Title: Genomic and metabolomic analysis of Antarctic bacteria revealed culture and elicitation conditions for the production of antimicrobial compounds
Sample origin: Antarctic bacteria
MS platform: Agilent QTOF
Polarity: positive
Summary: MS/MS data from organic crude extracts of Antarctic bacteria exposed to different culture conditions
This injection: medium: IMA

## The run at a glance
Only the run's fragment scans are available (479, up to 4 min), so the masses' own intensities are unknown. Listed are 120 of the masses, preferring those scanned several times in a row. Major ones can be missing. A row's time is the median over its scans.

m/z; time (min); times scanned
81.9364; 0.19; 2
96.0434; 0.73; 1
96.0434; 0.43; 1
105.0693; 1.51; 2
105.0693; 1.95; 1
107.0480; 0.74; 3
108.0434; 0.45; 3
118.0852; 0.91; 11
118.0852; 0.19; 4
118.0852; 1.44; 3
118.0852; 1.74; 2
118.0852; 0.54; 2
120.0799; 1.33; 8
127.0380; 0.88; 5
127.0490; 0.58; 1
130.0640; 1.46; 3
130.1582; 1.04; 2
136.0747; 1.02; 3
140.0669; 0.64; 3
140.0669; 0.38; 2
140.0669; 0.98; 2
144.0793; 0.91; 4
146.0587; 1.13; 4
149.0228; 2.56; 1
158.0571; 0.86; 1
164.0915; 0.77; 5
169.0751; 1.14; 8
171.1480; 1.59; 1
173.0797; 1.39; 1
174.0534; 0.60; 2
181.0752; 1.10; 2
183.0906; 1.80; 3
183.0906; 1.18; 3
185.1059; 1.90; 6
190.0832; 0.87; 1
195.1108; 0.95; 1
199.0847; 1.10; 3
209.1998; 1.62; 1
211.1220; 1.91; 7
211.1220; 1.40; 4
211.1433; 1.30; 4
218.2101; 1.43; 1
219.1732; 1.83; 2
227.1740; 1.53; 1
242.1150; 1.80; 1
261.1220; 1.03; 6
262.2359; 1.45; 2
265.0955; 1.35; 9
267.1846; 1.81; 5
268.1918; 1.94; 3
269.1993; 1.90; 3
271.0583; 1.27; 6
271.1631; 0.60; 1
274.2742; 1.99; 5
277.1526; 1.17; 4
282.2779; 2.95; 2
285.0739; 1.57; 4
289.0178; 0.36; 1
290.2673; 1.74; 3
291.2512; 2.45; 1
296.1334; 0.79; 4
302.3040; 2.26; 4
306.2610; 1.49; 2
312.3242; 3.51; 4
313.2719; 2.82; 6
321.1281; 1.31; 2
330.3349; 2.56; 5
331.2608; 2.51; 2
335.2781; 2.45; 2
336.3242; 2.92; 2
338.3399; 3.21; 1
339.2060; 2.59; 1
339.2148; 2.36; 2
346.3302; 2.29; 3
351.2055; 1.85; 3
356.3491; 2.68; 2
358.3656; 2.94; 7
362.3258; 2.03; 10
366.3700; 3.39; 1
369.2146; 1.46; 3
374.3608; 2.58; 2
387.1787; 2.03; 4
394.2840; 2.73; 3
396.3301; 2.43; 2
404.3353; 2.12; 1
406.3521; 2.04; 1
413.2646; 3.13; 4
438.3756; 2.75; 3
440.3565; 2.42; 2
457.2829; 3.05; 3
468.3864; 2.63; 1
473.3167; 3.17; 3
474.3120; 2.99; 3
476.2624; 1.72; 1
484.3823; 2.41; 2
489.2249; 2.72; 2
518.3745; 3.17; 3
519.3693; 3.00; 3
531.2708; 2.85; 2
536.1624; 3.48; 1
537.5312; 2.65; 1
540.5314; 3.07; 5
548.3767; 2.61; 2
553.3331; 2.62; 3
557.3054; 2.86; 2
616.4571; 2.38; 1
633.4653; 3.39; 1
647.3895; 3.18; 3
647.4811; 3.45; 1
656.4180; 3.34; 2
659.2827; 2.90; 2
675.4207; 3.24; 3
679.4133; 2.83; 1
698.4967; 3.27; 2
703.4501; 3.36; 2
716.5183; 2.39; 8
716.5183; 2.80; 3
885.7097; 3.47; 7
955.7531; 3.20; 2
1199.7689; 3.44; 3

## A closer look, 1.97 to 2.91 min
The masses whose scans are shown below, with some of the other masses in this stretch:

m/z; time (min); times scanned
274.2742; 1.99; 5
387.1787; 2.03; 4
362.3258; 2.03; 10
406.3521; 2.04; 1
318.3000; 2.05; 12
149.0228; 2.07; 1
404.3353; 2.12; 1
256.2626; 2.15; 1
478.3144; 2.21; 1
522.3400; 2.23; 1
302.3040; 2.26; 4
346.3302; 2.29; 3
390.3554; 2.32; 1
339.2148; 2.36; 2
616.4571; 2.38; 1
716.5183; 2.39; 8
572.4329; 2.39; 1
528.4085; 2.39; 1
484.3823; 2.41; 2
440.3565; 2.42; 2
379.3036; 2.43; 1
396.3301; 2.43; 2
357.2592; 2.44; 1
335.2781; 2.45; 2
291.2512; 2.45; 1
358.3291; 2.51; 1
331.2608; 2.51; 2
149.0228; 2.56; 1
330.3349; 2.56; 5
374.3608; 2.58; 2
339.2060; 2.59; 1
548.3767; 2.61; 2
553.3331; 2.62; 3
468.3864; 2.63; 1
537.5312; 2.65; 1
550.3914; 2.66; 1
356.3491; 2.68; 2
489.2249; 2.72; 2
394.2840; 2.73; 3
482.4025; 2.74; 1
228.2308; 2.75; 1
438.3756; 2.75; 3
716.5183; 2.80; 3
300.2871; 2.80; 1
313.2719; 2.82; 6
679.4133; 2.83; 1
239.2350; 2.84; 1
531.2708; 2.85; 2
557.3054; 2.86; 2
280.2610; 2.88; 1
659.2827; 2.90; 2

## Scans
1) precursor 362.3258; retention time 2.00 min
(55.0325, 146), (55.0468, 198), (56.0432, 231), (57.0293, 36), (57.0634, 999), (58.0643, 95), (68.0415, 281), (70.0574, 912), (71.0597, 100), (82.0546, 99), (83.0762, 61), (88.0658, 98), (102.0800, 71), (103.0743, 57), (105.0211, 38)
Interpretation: Best ion formula, uncertain: C20H44NO4+. This scan alone may not settle the call. Some main peaks are unassigned, so the spectrum may be mixed.

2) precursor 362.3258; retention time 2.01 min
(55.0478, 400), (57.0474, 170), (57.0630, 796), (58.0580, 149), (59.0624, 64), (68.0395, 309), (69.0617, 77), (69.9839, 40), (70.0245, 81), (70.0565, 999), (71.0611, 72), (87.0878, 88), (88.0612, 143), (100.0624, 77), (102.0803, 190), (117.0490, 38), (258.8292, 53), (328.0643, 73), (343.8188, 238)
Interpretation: Best ion formula, uncertain: C20H44NO4+. This scan alone may not settle the call. Some main peaks are unassigned, so the spectrum may be mixed.

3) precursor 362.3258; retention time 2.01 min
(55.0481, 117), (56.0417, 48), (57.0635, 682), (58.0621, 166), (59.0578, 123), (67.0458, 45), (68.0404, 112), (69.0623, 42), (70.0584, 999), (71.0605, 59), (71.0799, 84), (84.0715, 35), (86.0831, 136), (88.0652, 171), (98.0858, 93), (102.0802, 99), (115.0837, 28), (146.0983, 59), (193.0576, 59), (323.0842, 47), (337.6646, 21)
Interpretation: Best ion formula, uncertain: C20H44NO4+. This scan alone may not settle the call. Some main peaks are unassigned, so the spectrum may be mixed.

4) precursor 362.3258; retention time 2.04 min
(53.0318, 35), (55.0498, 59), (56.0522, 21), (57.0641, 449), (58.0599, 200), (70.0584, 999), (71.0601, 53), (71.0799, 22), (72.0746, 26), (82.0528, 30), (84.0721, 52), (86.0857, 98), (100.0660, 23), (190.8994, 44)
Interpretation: Best ion formula, uncertain: C20H44NO4+. This scan alone may not settle the call. Some main peaks are unassigned, so the spectrum may be mixed.

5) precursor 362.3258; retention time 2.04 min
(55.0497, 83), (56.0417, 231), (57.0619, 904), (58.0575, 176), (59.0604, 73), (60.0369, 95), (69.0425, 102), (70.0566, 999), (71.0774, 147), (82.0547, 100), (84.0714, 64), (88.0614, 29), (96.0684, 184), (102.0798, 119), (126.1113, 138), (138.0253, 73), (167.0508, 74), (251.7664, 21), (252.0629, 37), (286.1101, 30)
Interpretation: Best ion formula, uncertain: C20H44NO4+. This scan alone may not settle the call. Some main peaks are unassigned, so the spectrum may be mixed.

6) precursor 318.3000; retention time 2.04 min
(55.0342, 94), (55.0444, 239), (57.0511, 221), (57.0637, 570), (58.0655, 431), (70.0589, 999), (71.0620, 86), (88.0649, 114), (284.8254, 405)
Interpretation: Best ion formula, uncertain: C18H40NO3+. This scan alone may not settle the call. Some main peaks are unassigned, so the spectrum may be mixed.

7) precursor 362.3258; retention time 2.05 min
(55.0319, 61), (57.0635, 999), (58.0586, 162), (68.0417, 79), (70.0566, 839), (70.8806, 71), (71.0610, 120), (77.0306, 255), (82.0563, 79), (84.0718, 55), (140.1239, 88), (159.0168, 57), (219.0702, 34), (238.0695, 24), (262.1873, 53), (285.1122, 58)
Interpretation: Best ion formula, uncertain: C20H44NO4+. This scan alone may not settle the call. Some main peaks are unassigned, so the spectrum may be mixed.

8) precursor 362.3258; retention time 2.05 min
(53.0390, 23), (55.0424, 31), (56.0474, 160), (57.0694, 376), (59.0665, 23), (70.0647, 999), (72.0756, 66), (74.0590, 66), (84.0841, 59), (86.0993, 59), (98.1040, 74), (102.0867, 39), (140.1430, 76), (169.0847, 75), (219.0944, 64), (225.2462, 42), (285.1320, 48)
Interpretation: Best ion formula, uncertain: C20H44NO4+. Confidence 0.57.
Annotated peaks: 57.0694: C4H9+ | 70.0647: C4H8N+ | 74.0590: C3H8NO+ | 140.1430: C9H18N+
Ranked candidates for C20H43NO4 [M+H]+: CCCCCCCCCCCCN(CCOCCO)CCOCCO, p=0.13 | none of these, p=0.87

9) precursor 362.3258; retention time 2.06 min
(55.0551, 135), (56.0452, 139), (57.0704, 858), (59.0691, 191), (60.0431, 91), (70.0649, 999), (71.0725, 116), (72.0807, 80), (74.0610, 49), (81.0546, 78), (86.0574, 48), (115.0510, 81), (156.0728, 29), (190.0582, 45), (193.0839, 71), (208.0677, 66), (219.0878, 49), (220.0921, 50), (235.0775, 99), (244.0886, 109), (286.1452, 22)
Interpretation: Best ion formula, uncertain: C20H44NO4+. Confidence 0.57.
Annotated peaks: 55.0551: C4H7+ | 57.0704: C4H9+ | 60.0431: C2H6NO+ | 70.0649: C4H8N+ | 72.0807: C4H10N+ | 74.0610: C3H8NO+
Ranked candidates for C20H43NO4 [M+H]+: CCCCCCCCCCCCN(CCOCCO)CCOCCO, p=0.12 | none of these, p=0.88

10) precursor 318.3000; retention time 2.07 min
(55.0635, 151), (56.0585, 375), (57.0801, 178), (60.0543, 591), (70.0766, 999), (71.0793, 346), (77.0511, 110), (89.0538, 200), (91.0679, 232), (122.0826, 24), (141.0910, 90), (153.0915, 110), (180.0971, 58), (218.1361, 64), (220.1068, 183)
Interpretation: Composition C18H40NO3+; not identified further. This scan alone may not settle the call. Some main peaks are unassigned, so the spectrum may be mixed.

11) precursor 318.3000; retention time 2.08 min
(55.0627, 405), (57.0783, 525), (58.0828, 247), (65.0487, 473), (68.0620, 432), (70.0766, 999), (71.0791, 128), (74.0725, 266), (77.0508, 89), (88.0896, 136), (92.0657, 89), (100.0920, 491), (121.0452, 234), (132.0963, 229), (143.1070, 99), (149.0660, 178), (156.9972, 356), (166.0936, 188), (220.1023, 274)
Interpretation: Composition C18H40NO3+; not identified further. This scan alone may not settle the call. Some main peaks are unassigned, so the spectrum may be mixed.

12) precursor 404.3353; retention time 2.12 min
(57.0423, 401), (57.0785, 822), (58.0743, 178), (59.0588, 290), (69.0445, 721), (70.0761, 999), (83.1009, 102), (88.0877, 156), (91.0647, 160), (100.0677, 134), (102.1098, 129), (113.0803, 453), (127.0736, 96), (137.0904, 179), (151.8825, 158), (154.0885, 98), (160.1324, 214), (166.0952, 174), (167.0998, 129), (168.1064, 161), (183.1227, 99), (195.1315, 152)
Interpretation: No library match. Formula: undetermined. Low-mass fragments fit 113.0803 C4H9N4+, 88.0877 C3H10N3+, 69.0445 C3H5N2+, 59.0588 C2H7N2+.

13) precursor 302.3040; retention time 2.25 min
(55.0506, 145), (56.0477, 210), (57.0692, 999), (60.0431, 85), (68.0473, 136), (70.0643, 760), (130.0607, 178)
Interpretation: C18H40NO2+; most likely C18H39NO2 as [M+H]+. No structure assigned. Confidence 0.70. Class: Organonitrogen compounds.
Annotated peaks: 56.0477: C3H6N+ | 57.0692: C4H9+ | 60.0431: C2H6NO+ | 70.0643: C4H8N+
Ranked candidates for C18H39NO2 [M+H]+: 2,2'-(Tetradecylimino)diethanol, CCCCCCCCCCCCCCN(CCO)CCO, p=0.37 | none of these, p=0.63

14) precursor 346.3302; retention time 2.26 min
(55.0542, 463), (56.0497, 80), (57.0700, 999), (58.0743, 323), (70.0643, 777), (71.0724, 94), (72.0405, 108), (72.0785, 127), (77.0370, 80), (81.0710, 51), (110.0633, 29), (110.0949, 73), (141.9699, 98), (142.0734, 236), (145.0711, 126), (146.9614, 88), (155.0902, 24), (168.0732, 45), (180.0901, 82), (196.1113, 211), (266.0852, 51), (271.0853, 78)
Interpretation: Composition C20H44NO3+; not identified further. Confidence 0.93. Class: Fatty Acyls.
Annotated peaks: 55.0542: C4H7+ | 56.0497: C3H6N+ | 57.0700: C4H9+ | 70.0643: C4H8N+ | 77.0370: C6H5+ | 81.0710: C6H9+ | 110.0949: C7H12N+
Ranked candidates for C20H40O3 [M+NH4]+: Glycol stearate, CCCCCCCCCCCCCCCCCC(=O)OCCO, p=0.22 | ethyl 10-hydroxyoctadecanoate, CCCCCCCCC(O)CCCCCCCCC(=O)OCC, p=0.06 | ethyl 12-hydroxyoctadecanoate, CCCCCCC(O)CCCCCCCCCCC(=O)OCC, p=0.05 | 15-hydroxyicosanoic acid, CCCCCC(O)CCCCCCCCCCCCCC(=O)O, p=0.03 | none of these, p=0.64

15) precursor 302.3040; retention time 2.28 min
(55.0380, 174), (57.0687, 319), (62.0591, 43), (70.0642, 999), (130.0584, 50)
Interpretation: C18H40NO2+; most likely C18H39NO2 as [M+H]+. No structure assigned. Confidence 0.89. Class: Fatty Acyls.
Annotated peaks: 57.0687: C4H9+ | 62.0591: C2H8NO+ | 70.0642: C4H8N+
Ranked candidates: 2,2'-(Tetradecylimino)diethanol, CCCCCCCCCCCCCCN(CCO)CCO as [M+H]+, p=0.29 | ethyl hexadecanoate, CCCCCCCCCCCCCCCC(=O)OCC as [M+NH4]+, p=0.06 | Hexyl laurate, CCCCCCCCCCCC(=O)OCCCCCC as [M+NH4]+, p=0.03 | none of these, p=0.62

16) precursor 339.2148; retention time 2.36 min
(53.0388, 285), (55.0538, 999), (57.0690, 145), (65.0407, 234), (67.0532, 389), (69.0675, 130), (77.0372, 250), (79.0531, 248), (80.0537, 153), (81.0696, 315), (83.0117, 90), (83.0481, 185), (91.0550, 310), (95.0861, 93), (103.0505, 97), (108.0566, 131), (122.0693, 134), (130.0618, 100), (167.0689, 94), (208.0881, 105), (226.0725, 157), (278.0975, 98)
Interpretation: Composition C19H31O5+; not identified further. Confidence 0.95.
Annotated peaks: 53.0388: C4H5+ | 55.0538: C4H7+ | 57.0690: C4H9+ | 67.0532: C5H7+ | 77.0372: C6H5+ | 79.0531: C6H7+ | 81.0696: C6H9+ | 83.0117: C4H3O2+ | 83.0481: C5H7O+ | 91.0550: C7H7+ | 95.0861: C7H11+ | 167.0689: C9H11O3+

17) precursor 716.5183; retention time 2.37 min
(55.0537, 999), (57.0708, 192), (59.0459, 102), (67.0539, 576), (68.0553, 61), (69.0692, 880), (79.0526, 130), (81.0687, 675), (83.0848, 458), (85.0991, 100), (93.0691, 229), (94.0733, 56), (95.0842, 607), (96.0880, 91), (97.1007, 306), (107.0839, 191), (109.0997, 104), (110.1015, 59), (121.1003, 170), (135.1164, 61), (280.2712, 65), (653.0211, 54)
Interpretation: Best ion formula, uncertain: C39H75NO8P+. Confidence 0.85. Class: Glycerophospholipids.
Annotated peaks: 55.0537: C4H7+ | 57.0708: C4H9+ | 67.0539: C5H7+ | 69.0692: C5H9+ | 79.0526: C6H7+ | 81.0687: C6H9+ | 83.0848: C6H11+ | 93.0691: C7H9+ | 95.0842: C7H11+ | 97.1007: C7H13+ | 107.0839: C8H11+ | 109.0997: C8H13+ | 121.1003: C9H13+ | 135.1164: C10H15+

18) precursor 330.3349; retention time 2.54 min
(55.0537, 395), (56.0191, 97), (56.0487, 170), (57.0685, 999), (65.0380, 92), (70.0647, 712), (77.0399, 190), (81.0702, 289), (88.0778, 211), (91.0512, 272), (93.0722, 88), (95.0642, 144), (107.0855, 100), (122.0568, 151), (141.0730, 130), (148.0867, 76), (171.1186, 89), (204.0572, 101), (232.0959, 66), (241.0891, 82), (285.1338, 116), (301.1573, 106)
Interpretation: Composition C20H44NO2+; not identified further. Confidence 0.97. Class: Fatty Acyls.
Annotated peaks: 55.0537: C4H7+ | 57.0685: C4H9+ | 65.0380: C5H5+ | 81.0702: C6H9+ | 107.0855: C8H11+

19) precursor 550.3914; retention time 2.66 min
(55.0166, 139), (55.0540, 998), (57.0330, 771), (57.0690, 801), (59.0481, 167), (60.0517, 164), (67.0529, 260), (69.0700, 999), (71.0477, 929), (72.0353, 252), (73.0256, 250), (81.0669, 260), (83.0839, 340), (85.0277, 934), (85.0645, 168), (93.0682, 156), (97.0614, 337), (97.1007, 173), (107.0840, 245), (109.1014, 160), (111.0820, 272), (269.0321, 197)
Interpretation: C28H56NO9+; most likely C28H52O9 as [M+NH4]+. No structure assigned. Confidence 0.97.
Annotated peaks: 55.0166: C3H3O+ | 55.0540: C4H7+ | 57.0330: C3H5O+ | 57.0690: C4H9+ | 59.0481: C3H7O+ | 67.0529: C5H7+ | 69.0700: C5H9+ | 71.0477: C4H7O+ | 83.0839: C6H11+ | 85.0277: C4H5O2+ | 85.0645: C5H9O+ | 93.0682: C7H9+ | 97.1007: C7H13+ | 107.0840: C8H11+ | 109.1014: C8H13+

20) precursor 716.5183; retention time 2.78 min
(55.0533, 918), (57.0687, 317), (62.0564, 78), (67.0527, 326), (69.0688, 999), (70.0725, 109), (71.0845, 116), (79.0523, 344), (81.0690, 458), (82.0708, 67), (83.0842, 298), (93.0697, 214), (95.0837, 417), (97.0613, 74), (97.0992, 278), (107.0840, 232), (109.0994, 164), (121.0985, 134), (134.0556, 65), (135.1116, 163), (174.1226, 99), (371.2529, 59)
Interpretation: Best ion formula, uncertain: C39H75NO8P+. Confidence 0.85. Class: Glycerophospholipids.
Annotated peaks: 55.0533: C4H7+ | 57.0687: C4H9+ | 67.0527: C5H7+ | 69.0688: C5H9+ | 71.0845: C5H11+ | 79.0523: C6H7+ | 81.0690: C6H9+ | 83.0842: C6H11+ | 93.0697: C7H9+ | 95.0837: C7H11+ | 107.0840: C8H11+ | 109.0994: C8H13+ | 371.2529: C17H40O6P+

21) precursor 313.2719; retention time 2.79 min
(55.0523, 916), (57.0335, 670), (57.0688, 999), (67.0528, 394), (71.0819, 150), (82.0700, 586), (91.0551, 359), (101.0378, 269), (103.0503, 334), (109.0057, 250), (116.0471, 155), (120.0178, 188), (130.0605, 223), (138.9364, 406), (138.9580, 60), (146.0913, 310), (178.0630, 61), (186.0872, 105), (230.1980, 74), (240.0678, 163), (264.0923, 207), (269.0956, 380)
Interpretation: Best ion formula, uncertain: C19H37O3+. Some main peaks are unassigned, so the spectrum may be mixed.

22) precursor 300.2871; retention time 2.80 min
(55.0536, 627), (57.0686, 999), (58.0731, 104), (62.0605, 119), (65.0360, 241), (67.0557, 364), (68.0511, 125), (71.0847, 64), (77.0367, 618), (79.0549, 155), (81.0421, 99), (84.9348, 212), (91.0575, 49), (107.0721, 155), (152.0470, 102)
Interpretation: Best ion formula, uncertain: C18H38NO2+. Confidence 0.89.
Annotated peaks: 55.0536: C4H7+ | 57.0686: C4H9+ | 62.0605: C2H8NO+ | 71.0847: C5H11+ | 77.0367: C6H5+ | 79.0549: C6H7+
Ranked candidates: N-hydroxyoctadecanamide, CCCCCCCCCCCCCCCCCC(=O)NO as [M+H]+, p=0.11 | 3-dehydro-sphinganine, CCCCCCCCCCCCCCCC(=O)C(N)CO as [M+H]+, p=0.09 | 11E-Hexadecenyl acetate, CCCCC=CCCCCCCCCCCOC(C)=O as [M+NH4]+, p=0.04 | none of these, p=0.76

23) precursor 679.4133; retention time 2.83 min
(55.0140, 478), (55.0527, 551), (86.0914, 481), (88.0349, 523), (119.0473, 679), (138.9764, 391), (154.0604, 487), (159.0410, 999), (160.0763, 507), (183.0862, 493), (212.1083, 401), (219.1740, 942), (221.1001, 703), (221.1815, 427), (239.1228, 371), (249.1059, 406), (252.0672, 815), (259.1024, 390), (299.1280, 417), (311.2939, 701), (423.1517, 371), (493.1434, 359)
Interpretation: [M+Na]+ of C39H60O8; best candidate, uncertain: CC(C)(C)c1cc(CCC(=O)OCC(CO)(CO)COC(=O)CCc2cc(C(C)(C)C)c(O)c(C(C)(C)C)c2)cc(C(C)(C)C)c1O. Confidence 0.53. Class: Benzene and substituted derivatives. Another ion of the same compound would help confirm this.
Annotated peaks: 55.0140: CH4NaO+ | 55.0527: C4H7+ | 159.0410: C8H8NaO2+ | 183.0862: C6H15O6+ | 219.1740: C15H23O+ | 221.1001: C9H17O6+ | 239.1228: C11H20NaO4+ | 299.1280: C18H19O4+ | 311.2939: C20H39O2+

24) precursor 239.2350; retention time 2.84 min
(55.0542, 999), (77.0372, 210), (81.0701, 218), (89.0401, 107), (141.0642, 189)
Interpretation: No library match. Formula candidates: C16H31O+, score 0.78. If C16H31O+: fragment formulas: 81.0701 C6H9+, 55.0542 C4H7+.

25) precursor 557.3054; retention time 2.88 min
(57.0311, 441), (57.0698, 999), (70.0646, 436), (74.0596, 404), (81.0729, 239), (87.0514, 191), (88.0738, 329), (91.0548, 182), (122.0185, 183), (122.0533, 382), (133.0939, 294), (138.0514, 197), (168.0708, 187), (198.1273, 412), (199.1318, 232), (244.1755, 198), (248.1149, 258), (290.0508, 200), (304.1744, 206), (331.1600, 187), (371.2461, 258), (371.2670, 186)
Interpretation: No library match. Formula: undetermined. Low-mass fragments fit 91.0548 C7H7+, 88.0738 C4H10NO+, 74.0596 C3H8NO+, 70.0646 C4H8N+, 57.0698 C4H9+. Often a marker: 91.0548 (benzyl or tropylium), 70.0646 (proline immonium); isomers are possible.

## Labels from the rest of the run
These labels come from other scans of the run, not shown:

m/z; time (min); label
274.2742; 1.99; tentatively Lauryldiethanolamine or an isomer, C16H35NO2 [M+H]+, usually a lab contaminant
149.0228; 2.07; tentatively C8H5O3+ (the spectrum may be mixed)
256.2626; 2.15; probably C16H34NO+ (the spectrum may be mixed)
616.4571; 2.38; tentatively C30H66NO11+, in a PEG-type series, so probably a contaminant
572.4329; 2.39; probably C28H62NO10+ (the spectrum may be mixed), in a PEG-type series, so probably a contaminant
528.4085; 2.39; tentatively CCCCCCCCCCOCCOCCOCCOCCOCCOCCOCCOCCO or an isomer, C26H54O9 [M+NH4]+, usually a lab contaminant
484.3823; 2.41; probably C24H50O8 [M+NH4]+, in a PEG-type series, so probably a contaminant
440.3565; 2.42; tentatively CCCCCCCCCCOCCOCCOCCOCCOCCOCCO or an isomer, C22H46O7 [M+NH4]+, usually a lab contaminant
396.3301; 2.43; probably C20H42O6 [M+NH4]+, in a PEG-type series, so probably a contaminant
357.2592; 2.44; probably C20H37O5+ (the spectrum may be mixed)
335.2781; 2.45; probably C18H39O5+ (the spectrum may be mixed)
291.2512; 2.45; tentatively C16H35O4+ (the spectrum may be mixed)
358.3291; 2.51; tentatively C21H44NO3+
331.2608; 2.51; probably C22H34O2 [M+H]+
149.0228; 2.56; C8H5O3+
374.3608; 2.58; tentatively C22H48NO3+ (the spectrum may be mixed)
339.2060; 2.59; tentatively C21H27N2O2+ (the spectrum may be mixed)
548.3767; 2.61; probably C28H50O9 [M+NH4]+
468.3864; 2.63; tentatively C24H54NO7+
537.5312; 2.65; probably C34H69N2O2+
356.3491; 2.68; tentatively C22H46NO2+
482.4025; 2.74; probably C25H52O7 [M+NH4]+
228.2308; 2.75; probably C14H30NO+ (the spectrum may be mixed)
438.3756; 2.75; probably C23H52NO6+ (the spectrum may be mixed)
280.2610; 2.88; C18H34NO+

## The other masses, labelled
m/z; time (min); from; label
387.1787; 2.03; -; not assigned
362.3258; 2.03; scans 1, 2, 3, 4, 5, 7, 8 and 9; tentatively C20H44NO4+ (the spectrum may be mixed)
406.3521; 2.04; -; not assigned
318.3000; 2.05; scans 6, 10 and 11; tentatively C18H40NO3+ (the spectrum may be mixed)
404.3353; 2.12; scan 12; not assigned
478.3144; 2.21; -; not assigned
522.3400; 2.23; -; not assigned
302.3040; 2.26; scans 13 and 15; probably C18H39NO2 [M+H]+
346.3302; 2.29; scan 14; C20H44NO3+
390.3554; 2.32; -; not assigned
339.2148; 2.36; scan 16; C19H31O5+
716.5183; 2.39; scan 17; tentatively C39H75NO8P+
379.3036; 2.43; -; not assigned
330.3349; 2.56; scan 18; C20H44NO2+
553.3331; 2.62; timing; probably [M+Na]+ of the molecule that gives 548.3767 (C28H50O9)
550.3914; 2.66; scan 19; probably C28H52O9 [M+NH4]+
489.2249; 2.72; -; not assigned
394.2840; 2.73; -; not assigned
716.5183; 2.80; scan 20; tentatively C39H75NO8P+
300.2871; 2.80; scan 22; tentatively C18H38NO2+
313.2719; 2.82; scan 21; tentatively C19H37O3+ (the spectrum may be mixed)
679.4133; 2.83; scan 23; tentatively CC(C)(C)c1cc(CCC(=O)OCC(CO)(CO)COC(=O)CCc2cc(C(C)(C)C)c(O)c(C(C)(C)C)c2)cc(C(C)(C)C)c1O, C39H60O8 [M+Na]+, usually a lab contaminant
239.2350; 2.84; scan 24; not assigned
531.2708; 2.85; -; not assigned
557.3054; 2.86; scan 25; not assigned
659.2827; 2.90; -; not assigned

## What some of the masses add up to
- At 2.61 min, 2 masses probably come from one molecule, C28H50O9: 548.3767 [M+NH4]+ and 553.3331 [M+Na]+.